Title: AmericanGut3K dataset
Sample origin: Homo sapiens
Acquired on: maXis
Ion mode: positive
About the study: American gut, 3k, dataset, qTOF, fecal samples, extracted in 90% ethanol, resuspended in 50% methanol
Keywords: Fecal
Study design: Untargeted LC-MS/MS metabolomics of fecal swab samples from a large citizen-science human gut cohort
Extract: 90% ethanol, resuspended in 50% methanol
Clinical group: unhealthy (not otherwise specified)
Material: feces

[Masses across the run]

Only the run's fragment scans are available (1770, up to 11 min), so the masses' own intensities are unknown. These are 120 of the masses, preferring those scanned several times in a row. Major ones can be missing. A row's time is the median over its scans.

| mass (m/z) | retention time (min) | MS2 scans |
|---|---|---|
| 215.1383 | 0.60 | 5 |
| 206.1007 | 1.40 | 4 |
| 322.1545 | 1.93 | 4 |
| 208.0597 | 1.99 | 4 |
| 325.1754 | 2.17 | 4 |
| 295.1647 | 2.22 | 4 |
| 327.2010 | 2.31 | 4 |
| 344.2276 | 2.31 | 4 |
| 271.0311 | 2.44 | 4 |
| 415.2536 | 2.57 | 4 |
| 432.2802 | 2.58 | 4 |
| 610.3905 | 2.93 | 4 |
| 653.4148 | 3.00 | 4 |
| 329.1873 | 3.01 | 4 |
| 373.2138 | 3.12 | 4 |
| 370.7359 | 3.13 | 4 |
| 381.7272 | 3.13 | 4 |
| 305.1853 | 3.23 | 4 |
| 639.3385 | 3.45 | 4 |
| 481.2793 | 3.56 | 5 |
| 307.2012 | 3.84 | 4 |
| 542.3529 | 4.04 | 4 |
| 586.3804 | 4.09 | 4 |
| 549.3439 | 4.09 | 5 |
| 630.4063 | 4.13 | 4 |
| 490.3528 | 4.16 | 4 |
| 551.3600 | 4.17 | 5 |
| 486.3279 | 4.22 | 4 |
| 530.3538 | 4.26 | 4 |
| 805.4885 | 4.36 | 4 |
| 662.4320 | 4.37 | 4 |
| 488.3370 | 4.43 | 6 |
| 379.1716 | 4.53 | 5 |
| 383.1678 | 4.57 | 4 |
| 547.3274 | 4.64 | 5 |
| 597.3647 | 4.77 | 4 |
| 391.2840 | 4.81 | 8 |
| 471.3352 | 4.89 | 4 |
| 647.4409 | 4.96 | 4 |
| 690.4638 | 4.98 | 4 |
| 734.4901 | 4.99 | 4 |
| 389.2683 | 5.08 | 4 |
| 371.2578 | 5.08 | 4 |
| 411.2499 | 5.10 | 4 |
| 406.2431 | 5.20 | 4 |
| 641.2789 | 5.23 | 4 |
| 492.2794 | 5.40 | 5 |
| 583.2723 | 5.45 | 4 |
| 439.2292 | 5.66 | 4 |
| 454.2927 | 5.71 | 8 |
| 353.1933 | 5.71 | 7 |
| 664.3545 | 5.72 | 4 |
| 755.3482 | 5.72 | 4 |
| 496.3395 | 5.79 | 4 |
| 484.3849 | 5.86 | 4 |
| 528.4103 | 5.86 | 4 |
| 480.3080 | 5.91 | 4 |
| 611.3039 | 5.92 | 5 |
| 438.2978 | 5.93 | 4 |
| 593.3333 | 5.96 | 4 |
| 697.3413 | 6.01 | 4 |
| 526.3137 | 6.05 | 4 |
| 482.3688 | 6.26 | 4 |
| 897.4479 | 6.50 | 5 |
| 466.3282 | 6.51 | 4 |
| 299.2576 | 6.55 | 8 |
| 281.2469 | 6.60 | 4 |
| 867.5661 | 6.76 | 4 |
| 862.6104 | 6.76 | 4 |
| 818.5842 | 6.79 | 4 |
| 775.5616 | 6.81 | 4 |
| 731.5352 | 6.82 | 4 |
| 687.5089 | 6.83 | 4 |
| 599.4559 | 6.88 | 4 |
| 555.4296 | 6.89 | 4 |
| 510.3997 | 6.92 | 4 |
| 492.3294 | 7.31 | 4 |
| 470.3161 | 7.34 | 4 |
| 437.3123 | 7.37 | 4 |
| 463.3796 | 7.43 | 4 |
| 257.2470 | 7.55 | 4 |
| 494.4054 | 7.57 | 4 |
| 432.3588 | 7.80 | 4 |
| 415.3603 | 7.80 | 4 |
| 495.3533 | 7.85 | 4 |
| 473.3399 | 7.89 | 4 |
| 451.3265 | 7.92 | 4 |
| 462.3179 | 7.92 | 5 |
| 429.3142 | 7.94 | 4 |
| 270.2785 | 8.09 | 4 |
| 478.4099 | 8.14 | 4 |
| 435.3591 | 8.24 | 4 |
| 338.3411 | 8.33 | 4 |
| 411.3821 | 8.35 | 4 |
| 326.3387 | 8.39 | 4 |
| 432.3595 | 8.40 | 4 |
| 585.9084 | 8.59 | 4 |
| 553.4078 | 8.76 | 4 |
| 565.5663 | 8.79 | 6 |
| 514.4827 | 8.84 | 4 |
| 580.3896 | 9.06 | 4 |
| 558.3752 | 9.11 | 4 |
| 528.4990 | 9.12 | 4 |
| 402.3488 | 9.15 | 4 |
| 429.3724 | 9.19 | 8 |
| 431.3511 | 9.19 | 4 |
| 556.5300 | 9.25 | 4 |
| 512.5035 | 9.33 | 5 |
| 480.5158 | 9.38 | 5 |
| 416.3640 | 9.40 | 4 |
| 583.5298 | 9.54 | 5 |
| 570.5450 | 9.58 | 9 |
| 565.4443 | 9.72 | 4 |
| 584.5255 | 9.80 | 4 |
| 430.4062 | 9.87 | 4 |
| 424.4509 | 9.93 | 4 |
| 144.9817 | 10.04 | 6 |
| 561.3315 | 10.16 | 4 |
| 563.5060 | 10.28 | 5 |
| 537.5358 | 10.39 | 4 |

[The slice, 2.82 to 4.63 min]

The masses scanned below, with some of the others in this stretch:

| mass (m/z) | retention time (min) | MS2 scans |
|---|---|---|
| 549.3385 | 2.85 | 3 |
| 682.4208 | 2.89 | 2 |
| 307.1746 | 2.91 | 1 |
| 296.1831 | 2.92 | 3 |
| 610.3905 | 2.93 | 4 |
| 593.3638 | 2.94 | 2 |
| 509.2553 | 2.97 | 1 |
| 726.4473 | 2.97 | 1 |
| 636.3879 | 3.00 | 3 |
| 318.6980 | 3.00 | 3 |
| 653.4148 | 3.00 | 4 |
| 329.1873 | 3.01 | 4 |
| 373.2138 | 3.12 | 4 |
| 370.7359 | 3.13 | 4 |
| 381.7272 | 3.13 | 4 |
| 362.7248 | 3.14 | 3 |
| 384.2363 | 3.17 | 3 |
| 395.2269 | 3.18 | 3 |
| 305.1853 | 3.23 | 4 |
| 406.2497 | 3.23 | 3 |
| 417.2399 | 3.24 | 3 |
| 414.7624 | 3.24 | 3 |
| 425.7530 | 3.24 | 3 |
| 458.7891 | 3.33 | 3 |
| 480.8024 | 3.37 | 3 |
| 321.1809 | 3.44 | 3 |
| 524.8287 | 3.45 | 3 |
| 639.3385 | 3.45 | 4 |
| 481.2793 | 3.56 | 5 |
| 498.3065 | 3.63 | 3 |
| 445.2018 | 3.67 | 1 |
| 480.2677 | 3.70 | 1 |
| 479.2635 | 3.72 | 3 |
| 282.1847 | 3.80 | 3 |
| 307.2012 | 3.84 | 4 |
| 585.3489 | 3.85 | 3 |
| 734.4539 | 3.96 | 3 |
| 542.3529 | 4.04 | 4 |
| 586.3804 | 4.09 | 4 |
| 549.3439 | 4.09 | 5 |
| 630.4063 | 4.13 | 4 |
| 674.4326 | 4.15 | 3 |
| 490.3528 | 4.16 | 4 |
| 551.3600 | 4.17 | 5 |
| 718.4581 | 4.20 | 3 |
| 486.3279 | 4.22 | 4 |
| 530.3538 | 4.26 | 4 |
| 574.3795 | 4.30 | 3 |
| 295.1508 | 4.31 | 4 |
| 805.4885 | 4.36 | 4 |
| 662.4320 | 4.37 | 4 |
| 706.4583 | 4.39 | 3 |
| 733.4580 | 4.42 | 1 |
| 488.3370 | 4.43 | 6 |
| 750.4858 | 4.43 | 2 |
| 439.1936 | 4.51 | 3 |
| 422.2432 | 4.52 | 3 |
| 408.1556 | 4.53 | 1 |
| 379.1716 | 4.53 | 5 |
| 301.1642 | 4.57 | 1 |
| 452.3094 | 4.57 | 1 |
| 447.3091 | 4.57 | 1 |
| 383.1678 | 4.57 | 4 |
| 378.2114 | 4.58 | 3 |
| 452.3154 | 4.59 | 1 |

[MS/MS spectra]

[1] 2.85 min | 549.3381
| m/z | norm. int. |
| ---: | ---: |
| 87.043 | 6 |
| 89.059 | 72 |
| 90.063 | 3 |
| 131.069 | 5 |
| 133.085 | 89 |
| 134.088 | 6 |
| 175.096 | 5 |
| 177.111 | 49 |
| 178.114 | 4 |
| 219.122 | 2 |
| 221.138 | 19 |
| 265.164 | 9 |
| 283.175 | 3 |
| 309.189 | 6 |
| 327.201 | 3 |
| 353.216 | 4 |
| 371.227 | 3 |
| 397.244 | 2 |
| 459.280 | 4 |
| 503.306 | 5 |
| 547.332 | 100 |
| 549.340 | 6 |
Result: Fragments with one fitting formula: 89.059 C4H9O2+, 87.043 C4H7O2+. Commonly read as 89.059 (polyethylene glycol unit), though other structures fit. No confident formula. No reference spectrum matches.

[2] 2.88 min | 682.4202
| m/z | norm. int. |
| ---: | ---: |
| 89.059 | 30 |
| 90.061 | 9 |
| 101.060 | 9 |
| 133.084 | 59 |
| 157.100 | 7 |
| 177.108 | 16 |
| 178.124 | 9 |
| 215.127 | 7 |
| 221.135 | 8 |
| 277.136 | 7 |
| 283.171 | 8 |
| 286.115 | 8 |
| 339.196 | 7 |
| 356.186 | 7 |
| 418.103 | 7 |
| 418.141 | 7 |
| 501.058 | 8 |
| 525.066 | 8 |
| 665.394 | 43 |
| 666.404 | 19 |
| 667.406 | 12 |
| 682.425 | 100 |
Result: Ion formula probably C29H64NO16+. A better scan would help confirm this.

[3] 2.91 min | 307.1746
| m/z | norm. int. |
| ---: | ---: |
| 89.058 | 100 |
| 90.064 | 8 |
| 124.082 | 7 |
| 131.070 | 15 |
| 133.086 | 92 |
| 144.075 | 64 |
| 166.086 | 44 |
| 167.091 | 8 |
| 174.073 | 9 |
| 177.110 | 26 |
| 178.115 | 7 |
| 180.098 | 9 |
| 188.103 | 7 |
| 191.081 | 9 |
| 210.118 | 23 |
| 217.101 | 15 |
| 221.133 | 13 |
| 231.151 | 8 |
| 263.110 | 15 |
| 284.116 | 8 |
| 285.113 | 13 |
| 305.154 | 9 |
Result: Fragments with one fitting formula: 133.086 C6H13O3+. Commonly read as 133.086 (polyethylene glycol unit), though other structures fit. No confident formula. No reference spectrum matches.

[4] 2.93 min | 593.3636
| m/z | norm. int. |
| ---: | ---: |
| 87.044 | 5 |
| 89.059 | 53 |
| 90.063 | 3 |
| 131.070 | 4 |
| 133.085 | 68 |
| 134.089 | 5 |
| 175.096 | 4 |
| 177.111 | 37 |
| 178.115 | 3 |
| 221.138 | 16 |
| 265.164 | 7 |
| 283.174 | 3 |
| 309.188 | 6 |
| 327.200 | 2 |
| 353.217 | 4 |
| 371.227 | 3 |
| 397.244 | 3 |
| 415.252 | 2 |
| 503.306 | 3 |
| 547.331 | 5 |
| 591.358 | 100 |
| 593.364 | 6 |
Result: Fragments with one fitting formula: 89.059 C4H9O2+, 87.044 C4H7O2+. Commonly read as 89.059 (polyethylene glycol unit), though other structures fit. No confident formula. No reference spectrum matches.

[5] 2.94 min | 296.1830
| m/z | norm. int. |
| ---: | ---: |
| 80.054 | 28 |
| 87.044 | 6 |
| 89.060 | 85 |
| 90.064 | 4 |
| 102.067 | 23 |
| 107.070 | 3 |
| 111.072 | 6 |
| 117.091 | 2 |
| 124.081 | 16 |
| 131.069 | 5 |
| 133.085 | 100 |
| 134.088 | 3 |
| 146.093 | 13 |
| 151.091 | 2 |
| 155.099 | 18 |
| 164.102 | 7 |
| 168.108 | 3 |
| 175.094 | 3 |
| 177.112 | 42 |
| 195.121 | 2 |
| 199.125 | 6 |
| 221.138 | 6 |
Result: Fragments with one fitting formula: 89.060 C4H9O2+, 87.044 C4H7O2+. Commonly read as 89.060 (polyethylene glycol unit), though other structures fit. No confident formula. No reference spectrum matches.

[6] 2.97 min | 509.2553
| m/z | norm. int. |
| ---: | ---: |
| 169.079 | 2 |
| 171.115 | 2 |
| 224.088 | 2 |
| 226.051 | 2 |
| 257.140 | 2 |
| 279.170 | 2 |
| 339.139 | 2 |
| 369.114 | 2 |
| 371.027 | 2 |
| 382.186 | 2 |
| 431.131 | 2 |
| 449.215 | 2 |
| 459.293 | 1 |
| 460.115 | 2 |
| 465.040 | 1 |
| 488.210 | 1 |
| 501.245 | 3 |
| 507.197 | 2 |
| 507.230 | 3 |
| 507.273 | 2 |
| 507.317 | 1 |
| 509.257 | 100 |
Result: Ion formula probably C21H42NaO12+. This ion alone may not settle the call.

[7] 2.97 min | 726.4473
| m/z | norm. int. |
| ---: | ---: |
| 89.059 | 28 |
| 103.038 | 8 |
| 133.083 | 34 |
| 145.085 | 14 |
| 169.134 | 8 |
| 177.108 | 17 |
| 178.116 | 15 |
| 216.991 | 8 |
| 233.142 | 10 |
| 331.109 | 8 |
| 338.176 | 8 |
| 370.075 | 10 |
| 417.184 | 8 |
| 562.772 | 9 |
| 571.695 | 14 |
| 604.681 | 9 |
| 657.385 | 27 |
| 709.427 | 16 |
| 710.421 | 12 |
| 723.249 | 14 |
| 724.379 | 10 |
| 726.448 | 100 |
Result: Ion formula probably C31H68NO17+. A better scan would help confirm this.

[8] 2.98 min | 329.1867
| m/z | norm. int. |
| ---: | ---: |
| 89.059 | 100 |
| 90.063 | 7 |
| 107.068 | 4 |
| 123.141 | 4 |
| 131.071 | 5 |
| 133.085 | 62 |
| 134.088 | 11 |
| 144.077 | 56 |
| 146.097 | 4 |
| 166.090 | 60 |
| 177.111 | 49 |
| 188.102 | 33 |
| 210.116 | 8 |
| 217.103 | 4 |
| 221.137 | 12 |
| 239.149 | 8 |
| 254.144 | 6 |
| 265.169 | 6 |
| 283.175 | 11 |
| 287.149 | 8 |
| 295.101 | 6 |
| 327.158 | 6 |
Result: Ion formula probably C19H25N2O3+. A better scan would help confirm this. Estimated probability 0.75.
Peaks: 131.071: C6H11O3+ | 265.169: C18H21N2+

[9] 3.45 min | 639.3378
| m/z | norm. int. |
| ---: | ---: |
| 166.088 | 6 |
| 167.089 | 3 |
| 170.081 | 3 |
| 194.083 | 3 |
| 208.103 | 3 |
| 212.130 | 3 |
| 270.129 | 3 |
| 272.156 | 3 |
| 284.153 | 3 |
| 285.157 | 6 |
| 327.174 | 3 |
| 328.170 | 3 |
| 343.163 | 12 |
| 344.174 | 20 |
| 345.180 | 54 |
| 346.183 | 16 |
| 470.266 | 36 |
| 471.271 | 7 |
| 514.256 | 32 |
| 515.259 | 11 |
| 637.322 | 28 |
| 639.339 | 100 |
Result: Ion formula probably C34H47N4O8+. Estimated probability 0.66.
Peaks: 170.081: C8H12NO3+ | 344.174: C22H22N3O+ | 345.180: C19H25N2O4+ | 639.339: precursor

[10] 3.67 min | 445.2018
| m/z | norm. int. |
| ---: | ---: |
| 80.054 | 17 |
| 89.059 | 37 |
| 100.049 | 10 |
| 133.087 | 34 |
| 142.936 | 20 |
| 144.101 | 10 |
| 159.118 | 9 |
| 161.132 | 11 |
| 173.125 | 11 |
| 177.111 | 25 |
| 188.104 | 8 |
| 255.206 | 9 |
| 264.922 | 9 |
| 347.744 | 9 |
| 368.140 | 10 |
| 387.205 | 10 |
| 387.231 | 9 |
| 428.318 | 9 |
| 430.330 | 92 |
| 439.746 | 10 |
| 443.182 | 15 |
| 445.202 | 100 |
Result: Fragments with one fitting formula: 161.132 C12H17+, 89.059 C4H9O2+. Commonly read as 89.059 (polyethylene glycol unit), though other structures fit. No confident formula. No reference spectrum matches.

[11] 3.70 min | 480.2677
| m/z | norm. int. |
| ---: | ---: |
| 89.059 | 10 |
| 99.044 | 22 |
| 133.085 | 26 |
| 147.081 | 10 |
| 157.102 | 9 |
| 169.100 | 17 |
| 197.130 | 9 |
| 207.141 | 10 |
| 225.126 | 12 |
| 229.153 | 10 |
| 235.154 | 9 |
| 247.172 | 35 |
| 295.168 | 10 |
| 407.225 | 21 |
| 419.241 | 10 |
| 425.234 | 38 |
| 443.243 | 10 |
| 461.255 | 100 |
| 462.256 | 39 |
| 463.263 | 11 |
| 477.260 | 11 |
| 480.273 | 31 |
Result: Ion formula probably C26H39O8+. The selected precursor is its M+1 isotope peak.

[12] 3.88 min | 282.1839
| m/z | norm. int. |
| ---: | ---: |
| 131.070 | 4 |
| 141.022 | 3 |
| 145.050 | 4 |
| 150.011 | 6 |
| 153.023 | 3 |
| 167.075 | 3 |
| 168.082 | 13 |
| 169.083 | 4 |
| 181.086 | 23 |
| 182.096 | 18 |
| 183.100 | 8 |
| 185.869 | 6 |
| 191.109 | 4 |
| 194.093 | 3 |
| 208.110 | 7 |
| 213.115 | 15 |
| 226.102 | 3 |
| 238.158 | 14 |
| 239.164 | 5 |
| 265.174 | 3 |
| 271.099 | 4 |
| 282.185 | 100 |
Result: No confident formula. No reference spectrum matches.

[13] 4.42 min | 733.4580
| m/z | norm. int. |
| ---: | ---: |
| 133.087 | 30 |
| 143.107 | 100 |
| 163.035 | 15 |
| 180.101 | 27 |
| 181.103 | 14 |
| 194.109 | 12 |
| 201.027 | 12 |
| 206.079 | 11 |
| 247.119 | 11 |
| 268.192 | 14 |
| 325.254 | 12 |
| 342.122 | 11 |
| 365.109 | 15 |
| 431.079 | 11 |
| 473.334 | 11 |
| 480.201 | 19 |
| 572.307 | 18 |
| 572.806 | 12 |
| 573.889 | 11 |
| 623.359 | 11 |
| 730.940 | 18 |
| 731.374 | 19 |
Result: Ion formula probably C34H69O16+. This ion alone may not settle the call.

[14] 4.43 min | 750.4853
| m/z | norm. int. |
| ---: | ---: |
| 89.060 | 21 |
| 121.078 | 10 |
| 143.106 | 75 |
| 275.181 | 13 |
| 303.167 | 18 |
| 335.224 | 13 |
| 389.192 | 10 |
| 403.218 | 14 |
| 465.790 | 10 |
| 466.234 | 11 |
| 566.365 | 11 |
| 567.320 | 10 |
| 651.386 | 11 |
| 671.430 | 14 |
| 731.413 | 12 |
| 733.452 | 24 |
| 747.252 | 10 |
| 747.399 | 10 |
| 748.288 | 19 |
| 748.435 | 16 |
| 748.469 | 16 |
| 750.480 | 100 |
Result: Ion formula probably C34H72NO16+. A better scan would help confirm this.

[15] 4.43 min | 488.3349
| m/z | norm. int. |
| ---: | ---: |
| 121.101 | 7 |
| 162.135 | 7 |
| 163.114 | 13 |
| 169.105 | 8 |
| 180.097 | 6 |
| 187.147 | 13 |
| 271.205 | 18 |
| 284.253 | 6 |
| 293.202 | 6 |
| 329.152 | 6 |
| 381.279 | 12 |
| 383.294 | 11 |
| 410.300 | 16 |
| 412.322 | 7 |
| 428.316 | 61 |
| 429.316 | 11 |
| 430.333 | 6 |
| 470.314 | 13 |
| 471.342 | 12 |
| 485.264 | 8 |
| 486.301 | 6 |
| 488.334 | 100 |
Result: Ion formula C29H46NO5+; adduct and structure open. A better scan would help confirm this. Estimated probability 0.91.
Peaks: 121.101: C9H13+ | 187.147: C14H19+ | 271.205: C19H27O+ | 381.279: C26H37O2+ | 383.294: C26H39O2+ | 410.300: C24H42O5+• | 412.322: C27H42NO2+ | 428.316: C27H42NO3+ | 430.333: C27H44NO3+ | 488.334: precursor

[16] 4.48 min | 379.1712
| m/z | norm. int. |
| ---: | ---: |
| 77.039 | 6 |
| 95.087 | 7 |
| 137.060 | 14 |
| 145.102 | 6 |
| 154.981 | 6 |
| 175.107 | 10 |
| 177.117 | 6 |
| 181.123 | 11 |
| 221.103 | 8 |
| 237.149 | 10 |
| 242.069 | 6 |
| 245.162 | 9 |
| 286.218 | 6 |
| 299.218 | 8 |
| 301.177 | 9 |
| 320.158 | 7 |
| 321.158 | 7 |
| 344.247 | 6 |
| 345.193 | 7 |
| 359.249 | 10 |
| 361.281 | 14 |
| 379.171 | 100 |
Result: Ion formula probably C18H28NaO7+. A better scan would help confirm this.

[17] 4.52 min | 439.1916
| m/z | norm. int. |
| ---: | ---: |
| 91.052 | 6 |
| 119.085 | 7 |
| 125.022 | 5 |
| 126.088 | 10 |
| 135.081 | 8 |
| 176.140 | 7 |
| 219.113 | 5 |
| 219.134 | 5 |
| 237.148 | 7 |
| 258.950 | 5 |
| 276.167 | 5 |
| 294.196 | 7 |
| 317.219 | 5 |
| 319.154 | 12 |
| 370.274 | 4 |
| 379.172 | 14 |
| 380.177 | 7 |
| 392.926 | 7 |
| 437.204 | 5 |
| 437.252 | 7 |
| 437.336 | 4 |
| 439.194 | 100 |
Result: Ion formula probably C20H32NaO9+. A better scan would help confirm this.

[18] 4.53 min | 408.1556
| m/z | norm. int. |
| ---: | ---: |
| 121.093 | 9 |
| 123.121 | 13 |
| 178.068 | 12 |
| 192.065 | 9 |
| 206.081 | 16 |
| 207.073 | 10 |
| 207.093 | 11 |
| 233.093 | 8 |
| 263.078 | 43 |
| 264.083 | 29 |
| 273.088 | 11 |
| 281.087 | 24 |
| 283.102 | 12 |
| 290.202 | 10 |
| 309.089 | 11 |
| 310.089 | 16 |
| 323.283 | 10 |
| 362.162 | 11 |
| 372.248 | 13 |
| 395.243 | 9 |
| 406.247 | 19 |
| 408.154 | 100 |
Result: Ion formula probably C22H22N3O5+. A better scan would help confirm this.

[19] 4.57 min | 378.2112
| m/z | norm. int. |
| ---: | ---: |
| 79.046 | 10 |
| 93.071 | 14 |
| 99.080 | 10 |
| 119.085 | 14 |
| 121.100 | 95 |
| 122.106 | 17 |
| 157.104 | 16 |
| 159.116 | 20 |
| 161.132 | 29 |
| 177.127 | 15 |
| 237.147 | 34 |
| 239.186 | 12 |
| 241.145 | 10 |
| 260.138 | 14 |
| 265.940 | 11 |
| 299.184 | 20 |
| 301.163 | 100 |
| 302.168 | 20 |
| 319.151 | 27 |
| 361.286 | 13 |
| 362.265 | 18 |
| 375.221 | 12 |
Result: C17H32NO8+; most likely C17H28O8 as [M+NH4]+. No structure assigned. A better scan would help confirm this. Estimated probability 0.70.
Peaks: 93.071: C7H9+ | 99.080: C6H11O+ | 119.085: C9H11+ | 159.116: C12H15+ | 161.132: C12H17+ | 177.127: C12H17O+ | 237.147: C14H21O3+ | 241.145: C16H19NO+• | 299.184: C16H27O5+ | 301.163: C15H25O6+

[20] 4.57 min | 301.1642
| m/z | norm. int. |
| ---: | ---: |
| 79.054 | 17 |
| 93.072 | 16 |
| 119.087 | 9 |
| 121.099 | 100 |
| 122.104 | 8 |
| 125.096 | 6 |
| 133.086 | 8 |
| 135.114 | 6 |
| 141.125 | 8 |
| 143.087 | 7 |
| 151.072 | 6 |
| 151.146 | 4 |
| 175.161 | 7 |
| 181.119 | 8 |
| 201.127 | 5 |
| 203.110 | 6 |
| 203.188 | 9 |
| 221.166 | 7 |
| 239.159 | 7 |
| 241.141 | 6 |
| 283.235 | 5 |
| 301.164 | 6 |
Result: Ion formula C15H25O6+; adduct and structure open. A better scan would help confirm this. Much of the strong signal is not assigned to this ion.

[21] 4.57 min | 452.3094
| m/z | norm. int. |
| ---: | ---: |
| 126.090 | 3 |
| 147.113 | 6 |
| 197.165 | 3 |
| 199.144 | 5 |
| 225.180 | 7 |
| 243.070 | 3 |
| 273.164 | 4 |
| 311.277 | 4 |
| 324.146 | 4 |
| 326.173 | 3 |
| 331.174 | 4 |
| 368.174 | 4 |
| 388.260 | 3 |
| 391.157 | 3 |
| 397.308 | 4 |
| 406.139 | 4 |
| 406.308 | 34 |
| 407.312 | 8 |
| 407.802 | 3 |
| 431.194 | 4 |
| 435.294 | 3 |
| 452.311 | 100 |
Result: No confident formula. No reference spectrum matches.

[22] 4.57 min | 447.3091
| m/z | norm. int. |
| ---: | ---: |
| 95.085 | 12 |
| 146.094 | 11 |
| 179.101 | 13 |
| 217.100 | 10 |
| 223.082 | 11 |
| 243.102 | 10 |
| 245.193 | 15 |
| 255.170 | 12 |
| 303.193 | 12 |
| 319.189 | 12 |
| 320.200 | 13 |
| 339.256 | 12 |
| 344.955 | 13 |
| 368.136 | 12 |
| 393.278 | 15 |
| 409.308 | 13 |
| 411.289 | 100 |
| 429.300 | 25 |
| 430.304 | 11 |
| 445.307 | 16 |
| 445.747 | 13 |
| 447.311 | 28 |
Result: Ion formula probably C27H43O5+. Estimated probability 0.87. Class: Steroids and steroid derivatives.
Peaks: 95.085: C7H11+ | 217.100: C17H13+ | 243.102: C15H15O3+ | 319.189: C19H27O4+ | 393.278: C27H37O2+ | 411.289: C27H39O3+ | 429.300: C27H41O4+

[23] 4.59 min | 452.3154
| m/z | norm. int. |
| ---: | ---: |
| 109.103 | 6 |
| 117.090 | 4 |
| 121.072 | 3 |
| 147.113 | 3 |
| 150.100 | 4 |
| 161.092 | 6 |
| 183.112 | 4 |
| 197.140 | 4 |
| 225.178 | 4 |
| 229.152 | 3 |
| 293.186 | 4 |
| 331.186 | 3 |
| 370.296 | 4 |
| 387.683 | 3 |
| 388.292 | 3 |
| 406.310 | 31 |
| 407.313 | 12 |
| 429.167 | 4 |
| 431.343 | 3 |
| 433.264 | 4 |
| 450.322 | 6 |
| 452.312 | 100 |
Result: Ion formula probably C27H43NNaO3+. This ion alone may not settle the call. Estimated probability 0.59.
Peaks: 117.090: C6H13O2+ | 293.186: C19H26NaO+ | 406.310: C26H41NNaO+ | 452.312: precursor

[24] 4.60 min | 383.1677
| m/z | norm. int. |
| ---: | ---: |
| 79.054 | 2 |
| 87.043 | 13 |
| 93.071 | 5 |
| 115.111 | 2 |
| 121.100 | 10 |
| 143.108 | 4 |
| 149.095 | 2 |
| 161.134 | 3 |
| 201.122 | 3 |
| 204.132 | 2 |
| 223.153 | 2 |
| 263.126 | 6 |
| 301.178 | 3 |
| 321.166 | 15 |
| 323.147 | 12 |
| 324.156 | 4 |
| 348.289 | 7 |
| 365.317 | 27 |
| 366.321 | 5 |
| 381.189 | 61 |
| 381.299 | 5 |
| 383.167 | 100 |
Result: Appears at about the same time as scan 19, and together they fit one molecule, C17H28O8, as [M+NH4]+ there and [M+Na]+ here. That would make the ion C17H28NaO8+.

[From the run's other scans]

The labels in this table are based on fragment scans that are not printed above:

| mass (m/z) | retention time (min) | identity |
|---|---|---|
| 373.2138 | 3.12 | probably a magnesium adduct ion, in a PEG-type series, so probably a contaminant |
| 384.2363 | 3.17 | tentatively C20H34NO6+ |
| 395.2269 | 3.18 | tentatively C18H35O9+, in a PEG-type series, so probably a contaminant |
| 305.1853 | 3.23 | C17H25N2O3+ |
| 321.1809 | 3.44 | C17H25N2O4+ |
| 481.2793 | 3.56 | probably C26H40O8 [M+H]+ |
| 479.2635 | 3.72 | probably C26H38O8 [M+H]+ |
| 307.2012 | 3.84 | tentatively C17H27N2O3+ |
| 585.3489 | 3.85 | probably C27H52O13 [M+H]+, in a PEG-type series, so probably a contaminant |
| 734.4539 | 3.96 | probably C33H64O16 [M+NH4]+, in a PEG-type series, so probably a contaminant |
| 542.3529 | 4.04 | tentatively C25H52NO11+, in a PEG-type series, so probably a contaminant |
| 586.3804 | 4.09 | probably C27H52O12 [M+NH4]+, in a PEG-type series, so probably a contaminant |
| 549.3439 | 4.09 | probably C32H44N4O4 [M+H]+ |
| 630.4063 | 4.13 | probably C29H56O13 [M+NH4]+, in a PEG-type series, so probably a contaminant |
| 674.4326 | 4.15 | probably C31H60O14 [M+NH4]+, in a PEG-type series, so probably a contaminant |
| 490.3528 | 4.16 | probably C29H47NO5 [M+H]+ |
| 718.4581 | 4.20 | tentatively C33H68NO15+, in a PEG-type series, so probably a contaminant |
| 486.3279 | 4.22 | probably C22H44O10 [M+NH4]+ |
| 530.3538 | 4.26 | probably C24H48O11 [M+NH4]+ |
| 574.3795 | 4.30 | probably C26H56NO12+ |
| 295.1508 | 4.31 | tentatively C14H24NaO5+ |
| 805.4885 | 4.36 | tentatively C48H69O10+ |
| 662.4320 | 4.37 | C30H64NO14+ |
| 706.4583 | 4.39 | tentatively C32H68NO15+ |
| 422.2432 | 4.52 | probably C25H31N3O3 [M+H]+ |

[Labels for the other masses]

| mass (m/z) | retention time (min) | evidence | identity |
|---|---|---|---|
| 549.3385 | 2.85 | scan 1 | unknown |
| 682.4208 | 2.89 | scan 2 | tentatively C29H64NO16+ |
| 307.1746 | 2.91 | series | likely an ethoxylated polymer, one of a series 44.026 Da apart in neutral mass |
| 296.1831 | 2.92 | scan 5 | unknown |
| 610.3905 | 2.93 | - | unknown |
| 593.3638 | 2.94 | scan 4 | unknown |
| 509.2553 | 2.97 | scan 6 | tentatively C21H42NaO12+ |
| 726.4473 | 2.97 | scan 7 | tentatively C31H68NO17+ |
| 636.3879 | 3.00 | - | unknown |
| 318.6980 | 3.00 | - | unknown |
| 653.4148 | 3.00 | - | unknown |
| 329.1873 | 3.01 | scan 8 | tentatively C19H25N2O3+ |
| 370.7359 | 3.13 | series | likely an ethoxylated polymer, one of a series 44.026 Da apart in neutral mass |
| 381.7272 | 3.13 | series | likely an ethoxylated polymer, one of a series 44.026 Da apart in neutral mass |
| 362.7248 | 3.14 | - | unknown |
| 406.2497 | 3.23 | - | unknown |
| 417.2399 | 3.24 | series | likely an ethoxylated polymer, one of a series 44.026 Da apart in neutral mass |
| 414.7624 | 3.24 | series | likely an ethoxylated polymer, one of a series 44.026 Da apart in neutral mass |
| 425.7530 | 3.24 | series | likely an ethoxylated polymer, one of a series 44.026 Da apart in neutral mass |
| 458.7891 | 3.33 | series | likely an ethoxylated polymer, one of a series 44.026 Da apart in neutral mass |
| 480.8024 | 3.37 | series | likely an ethoxylated polymer, one of a series 44.026 Da apart in neutral mass |
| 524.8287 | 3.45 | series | likely an ethoxylated polymer, one of a series 44.026 Da apart in neutral mass |
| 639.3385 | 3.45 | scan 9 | tentatively C34H47N4O8+ |
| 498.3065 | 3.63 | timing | probably [M+NH4]+ of the molecule that gives 481.2793 (C26H40O8) |
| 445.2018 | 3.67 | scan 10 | unknown |
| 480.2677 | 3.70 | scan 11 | perhaps an isotope peak of C26H39O8+ |
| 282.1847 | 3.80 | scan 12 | unknown |
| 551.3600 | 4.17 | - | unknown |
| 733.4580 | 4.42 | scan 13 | tentatively C34H69O16+ |
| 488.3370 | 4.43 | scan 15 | probably C29H46NO5+ |
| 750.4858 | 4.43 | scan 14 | tentatively C34H72NO16+ |
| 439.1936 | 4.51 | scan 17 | tentatively C20H32NaO9+ |
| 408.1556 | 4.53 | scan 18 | tentatively C22H22N3O5+ |
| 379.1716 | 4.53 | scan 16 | tentatively C18H28NaO7+ |
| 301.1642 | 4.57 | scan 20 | probably C15H25O6+ (the spectrum may be mixed) |
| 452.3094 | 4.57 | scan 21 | unknown |
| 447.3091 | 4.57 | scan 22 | tentatively C27H43O5+ |
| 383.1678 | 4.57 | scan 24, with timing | probably [M+Na]+ of the molecule that gives 378.2114 (C17H28O8) |
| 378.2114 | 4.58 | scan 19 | probably C17H28O8 [M+NH4]+ |
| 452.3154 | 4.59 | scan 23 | tentatively C27H43NNaO3+ |

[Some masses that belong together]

- At 3.56 min, 2 masses probably come from one molecule, C26H40O8: 481.2793 [M+H]+ and 498.3065 [M+NH4]+.
- At 4.58 min, 2 masses probably come from one molecule, C17H28O8: 378.2114 [M+NH4]+ and 383.1678 [M+Na]+.